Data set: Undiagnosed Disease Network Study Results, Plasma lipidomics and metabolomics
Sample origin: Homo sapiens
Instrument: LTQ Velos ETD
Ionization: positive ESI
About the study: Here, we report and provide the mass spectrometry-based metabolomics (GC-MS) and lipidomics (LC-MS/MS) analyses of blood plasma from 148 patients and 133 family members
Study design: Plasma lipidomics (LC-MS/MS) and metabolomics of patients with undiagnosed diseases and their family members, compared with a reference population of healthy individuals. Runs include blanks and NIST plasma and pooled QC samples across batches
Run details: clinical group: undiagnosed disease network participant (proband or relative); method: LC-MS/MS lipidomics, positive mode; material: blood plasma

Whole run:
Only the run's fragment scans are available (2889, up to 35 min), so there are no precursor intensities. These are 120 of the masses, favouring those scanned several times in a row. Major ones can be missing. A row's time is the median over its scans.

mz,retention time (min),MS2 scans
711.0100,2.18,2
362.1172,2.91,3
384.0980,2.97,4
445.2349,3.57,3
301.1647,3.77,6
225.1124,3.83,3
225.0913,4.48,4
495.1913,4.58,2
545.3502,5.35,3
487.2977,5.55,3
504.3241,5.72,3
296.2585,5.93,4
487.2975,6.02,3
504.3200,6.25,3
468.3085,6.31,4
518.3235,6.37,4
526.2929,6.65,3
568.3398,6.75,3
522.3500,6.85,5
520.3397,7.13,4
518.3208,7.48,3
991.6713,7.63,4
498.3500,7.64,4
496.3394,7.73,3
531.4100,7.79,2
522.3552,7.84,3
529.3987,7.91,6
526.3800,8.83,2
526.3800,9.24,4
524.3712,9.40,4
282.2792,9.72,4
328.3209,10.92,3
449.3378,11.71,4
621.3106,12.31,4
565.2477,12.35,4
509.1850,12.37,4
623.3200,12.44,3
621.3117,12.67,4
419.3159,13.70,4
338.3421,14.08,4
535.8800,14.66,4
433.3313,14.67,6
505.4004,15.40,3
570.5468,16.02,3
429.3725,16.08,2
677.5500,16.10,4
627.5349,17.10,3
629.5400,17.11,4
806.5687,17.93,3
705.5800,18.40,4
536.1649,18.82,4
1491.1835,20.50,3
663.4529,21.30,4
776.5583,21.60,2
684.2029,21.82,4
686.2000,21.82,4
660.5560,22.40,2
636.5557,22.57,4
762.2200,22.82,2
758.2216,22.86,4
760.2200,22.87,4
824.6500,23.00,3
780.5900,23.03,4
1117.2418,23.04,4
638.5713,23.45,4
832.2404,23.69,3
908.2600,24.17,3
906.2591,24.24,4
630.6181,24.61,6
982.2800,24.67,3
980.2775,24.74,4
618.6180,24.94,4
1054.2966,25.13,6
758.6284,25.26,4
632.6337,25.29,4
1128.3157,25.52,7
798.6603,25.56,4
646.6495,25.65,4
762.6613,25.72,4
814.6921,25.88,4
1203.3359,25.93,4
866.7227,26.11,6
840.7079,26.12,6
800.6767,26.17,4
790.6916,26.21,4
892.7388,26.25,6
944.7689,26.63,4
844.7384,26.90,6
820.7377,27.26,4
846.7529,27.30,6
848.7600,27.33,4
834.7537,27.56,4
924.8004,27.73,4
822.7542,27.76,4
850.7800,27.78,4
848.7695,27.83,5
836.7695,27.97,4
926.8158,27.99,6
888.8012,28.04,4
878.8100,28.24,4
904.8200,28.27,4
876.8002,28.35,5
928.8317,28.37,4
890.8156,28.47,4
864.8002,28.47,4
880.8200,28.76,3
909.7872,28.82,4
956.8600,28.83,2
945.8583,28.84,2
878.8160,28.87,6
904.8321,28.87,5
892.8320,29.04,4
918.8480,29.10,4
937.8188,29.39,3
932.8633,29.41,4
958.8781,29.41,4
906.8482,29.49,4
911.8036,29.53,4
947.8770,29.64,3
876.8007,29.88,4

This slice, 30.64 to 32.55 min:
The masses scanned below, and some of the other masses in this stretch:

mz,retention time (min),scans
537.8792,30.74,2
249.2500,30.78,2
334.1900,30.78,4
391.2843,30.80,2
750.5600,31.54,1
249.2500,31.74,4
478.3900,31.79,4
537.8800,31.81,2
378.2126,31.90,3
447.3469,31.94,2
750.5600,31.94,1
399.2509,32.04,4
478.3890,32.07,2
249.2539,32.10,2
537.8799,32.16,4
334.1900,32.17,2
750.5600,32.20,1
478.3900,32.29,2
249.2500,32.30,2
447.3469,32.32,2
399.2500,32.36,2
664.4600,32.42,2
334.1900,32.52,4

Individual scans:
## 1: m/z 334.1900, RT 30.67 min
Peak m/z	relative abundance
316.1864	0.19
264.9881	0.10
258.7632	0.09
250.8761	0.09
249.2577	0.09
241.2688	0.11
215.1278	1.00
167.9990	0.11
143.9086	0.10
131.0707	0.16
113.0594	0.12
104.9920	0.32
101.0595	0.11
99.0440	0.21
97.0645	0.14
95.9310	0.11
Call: Fragments with one fitting formula: 131.0707 C6H11O3+, 113.0594 C6H9O2+, 101.0595 C5H9O2+, 99.0440 C5H7O2+, 97.0645 C6H9O+.

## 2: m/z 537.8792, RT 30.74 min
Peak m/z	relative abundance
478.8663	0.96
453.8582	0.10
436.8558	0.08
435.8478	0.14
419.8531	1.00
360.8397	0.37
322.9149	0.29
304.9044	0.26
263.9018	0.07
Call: Likely inorganic or metal-containing ion.

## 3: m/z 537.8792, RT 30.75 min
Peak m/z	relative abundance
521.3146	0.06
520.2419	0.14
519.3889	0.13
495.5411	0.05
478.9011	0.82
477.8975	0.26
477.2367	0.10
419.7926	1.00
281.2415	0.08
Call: Likely inorganic or metal-containing ion. This scan alone may not settle the call.

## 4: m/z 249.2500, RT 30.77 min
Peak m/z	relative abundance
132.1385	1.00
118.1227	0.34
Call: Unknown.

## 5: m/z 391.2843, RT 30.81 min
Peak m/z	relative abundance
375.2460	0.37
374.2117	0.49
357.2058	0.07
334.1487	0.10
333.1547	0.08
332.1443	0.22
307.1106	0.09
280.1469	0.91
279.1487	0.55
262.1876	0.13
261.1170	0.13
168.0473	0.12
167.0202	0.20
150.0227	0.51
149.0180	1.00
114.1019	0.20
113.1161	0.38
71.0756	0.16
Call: Ion formula probably C24H39O4+. This scan alone may not settle the call. Much of the strong signal is not assigned to this ion.

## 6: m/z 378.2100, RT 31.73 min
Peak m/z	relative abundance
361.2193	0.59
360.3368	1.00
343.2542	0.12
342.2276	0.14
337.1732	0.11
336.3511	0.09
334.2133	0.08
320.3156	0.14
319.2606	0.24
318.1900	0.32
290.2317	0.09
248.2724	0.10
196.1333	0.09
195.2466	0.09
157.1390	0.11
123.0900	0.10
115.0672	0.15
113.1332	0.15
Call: Precursor loses C2H4O2 to 318.1900. Fragments with one fitting formula: 113.1332 C8H17+.

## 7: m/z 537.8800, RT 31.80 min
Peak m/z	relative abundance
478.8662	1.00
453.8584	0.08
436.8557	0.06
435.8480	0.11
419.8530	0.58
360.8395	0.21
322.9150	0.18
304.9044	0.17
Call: Likely inorganic or metal-containing ion.

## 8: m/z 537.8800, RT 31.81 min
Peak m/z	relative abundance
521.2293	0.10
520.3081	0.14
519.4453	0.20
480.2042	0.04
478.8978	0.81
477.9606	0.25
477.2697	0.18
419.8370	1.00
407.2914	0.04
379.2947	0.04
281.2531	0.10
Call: Likely inorganic or metal-containing ion. This scan alone may not settle the call.

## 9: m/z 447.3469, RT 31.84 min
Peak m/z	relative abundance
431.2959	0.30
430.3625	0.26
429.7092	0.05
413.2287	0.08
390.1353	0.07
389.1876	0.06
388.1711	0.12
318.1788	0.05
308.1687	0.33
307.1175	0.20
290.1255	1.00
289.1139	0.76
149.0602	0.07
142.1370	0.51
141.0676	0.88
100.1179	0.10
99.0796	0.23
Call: Ion formula probably C28H47O4+. Much of the strong signal is not assigned to this ion.

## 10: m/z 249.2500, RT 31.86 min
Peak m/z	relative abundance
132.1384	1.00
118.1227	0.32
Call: No annotation.

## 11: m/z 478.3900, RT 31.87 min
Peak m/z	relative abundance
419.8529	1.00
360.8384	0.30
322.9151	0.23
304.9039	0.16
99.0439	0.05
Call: Ion formula probably C29H52NO4+. This scan alone may not settle the call. Much of the strong signal is not assigned to this ion.

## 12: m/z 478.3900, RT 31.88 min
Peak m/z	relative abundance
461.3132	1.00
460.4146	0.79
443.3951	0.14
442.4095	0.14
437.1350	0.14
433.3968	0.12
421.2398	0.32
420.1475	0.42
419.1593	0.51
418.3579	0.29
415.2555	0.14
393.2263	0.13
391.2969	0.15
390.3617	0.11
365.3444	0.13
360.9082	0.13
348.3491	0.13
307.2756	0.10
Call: Ion formula probably C29H52NO4+. This scan alone may not settle the call.

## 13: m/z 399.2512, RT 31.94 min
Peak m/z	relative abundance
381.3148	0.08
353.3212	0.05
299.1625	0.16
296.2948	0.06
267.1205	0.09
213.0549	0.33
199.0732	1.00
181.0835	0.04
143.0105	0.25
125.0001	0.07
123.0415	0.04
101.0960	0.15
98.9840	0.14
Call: Likely Tri(butoxyethyl)phosphate, CCCCOCCOP(=O)(OCCOCCCC)OCCOCCCC or a close isomer (C18H39O7P, [M+H]+). Likely class: Organic phosphoric acids and derivatives.
Ranked candidates for C18H39O7P [M+H]+:
- Tri(butoxyethyl)phosphate, CCCCOCCOP(=O)(OCCOCCCC)OCCOCCCC: 0.41
- other: 0.59
Fragment ions:
- 98.9840: H4O4P+
- 101.0960: C6H13O+
- 125.0001: C2H6O4P+
- 143.0105: C2H8O5P+
- 199.0732: C6H16O5P+
- 299.1625: C12H28O6P+ (loss of C6H12O)

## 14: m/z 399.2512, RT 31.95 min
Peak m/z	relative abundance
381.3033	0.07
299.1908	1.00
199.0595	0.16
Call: Ion formula C18H40O7P+; adduct and structure open. This scan alone may not settle the call. Much of the strong signal is not assigned to this ion.

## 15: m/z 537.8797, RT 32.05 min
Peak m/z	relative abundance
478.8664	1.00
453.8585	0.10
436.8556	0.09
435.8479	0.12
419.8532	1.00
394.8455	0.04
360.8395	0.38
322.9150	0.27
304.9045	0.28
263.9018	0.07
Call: Likely inorganic or metal-containing ion.

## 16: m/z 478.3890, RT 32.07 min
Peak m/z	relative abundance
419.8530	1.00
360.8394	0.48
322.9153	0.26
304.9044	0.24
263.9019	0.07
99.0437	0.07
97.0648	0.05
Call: Ion formula probably C29H52NO4+. This scan alone may not settle the call. Much of the strong signal is not assigned to this ion.

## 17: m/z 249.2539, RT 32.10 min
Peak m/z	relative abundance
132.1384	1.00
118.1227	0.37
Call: Fragments with one fitting formula: 132.1384 C7H18NO+, 118.1227 C6H16NO+.

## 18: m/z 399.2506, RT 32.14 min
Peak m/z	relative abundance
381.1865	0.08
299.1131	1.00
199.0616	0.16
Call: Ion formula C18H40O7P+; adduct and structure open. This scan alone may not settle the call. Much of the strong signal is not assigned to this ion.

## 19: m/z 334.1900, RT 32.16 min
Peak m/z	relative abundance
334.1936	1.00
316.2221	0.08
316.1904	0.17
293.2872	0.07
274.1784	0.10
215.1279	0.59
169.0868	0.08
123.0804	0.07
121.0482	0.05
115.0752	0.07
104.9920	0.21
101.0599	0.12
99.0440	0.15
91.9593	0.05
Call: Fragments with one fitting formula: 123.0804 C8H11O+, 115.0752 C6H11O2+, 101.0599 C5H9O2+, 99.0440 C5H7O2+.

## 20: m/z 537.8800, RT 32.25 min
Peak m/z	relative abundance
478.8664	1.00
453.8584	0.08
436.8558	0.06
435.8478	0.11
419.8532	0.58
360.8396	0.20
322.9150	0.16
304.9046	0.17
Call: Likely inorganic or metal-containing ion.

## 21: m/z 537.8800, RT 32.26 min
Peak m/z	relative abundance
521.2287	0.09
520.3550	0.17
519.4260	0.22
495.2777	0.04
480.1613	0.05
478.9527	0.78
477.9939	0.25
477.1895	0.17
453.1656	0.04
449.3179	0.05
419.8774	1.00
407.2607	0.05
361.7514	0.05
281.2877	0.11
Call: Likely inorganic or metal-containing ion. This scan alone may not settle the call.

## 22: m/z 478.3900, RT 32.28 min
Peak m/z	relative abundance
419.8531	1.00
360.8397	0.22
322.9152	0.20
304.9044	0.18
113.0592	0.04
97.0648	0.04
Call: Ion formula probably C29H52NO4+. This scan alone may not settle the call. Much of the strong signal is not assigned to this ion.

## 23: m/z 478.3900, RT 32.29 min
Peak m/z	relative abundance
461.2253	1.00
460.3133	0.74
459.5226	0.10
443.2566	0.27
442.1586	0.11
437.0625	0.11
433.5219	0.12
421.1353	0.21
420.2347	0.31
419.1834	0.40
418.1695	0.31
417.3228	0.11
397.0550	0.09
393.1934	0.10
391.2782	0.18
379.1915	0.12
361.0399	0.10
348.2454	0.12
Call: Ion formula probably C29H52NO4+. This scan alone may not settle the call.

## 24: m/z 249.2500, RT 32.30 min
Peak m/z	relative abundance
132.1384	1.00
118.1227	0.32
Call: Unassigned.

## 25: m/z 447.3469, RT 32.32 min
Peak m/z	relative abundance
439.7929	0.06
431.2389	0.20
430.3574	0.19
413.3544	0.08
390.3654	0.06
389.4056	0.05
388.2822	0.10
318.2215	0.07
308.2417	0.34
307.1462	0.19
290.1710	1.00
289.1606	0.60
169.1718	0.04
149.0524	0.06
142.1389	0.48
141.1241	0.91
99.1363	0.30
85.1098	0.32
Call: Ion formula probably C28H47O4+. This scan alone may not settle the call. Much of the strong signal is not assigned to this ion.

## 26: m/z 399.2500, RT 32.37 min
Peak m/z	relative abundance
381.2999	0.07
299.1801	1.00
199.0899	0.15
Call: Ion formula C18H40O7P+; adduct and structure open. This scan alone may not settle the call. Much of the strong signal is not assigned to this ion.

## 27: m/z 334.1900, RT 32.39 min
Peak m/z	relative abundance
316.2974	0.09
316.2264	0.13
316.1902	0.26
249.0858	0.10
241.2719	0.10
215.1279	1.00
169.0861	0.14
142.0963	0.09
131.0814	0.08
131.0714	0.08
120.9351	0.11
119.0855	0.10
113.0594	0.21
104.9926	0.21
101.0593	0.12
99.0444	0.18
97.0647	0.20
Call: Fragments with one fitting formula: 131.0814 C5H11N2O2+, 119.0855 C9H11+, 99.0444 C5H7O2+, 97.0647 C6H9O+.

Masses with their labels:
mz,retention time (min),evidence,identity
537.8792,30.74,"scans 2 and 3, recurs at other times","probably an inorganic or metal-containing ion (perhaps background, or a peak's tail)"
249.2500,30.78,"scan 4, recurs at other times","unknown (perhaps background, or a peak's tail)"
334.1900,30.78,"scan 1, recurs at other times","unknown (perhaps background, or a peak's tail)"
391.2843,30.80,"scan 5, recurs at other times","tentatively C24H39O4+ (the spectrum may be mixed) (perhaps background, or a peak's tail)"
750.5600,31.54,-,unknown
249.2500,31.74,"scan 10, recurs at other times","unknown (perhaps background, or a peak's tail)"
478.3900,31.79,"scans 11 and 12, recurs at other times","tentatively C29H52NO4+ (the spectrum may be mixed) (perhaps background, or a peak's tail)"
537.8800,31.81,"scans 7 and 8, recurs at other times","probably an inorganic or metal-containing ion (perhaps background, or a peak's tail)"
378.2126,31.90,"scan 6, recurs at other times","unknown (perhaps background, or a peak's tail)"
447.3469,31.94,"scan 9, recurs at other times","tentatively C28H47O4+ (the spectrum may be mixed) (perhaps background, or a peak's tail)"
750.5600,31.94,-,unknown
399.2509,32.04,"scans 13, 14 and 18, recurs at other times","likely Tri(butoxyethyl)phosphate or an isomer, C18H39O7P [M+H]+, usually a lab contaminant (perhaps background, or a peak's tail)"
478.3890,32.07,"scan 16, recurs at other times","tentatively C29H52NO4+ (the spectrum may be mixed) (perhaps background, or a peak's tail)"
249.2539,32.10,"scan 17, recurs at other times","unknown (perhaps background, or a peak's tail)"
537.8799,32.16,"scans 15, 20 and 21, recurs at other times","probably an inorganic or metal-containing ion (perhaps background, or a peak's tail)"
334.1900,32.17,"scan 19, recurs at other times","unknown (perhaps background, or a peak's tail)"
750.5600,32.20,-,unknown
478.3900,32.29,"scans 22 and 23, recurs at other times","tentatively C29H52NO4+ (the spectrum may be mixed) (perhaps background, or a peak's tail)"
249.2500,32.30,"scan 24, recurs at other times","unknown (perhaps background, or a peak's tail)"
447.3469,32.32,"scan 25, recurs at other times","tentatively C28H47O4+ (the spectrum may be mixed) (perhaps background, or a peak's tail)"
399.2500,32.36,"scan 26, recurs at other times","probably C18H40O7P+ (the spectrum may be mixed) (perhaps background, or a peak's tail)"
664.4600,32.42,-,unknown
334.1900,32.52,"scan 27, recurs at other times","unknown (perhaps background, or a peak's tail)"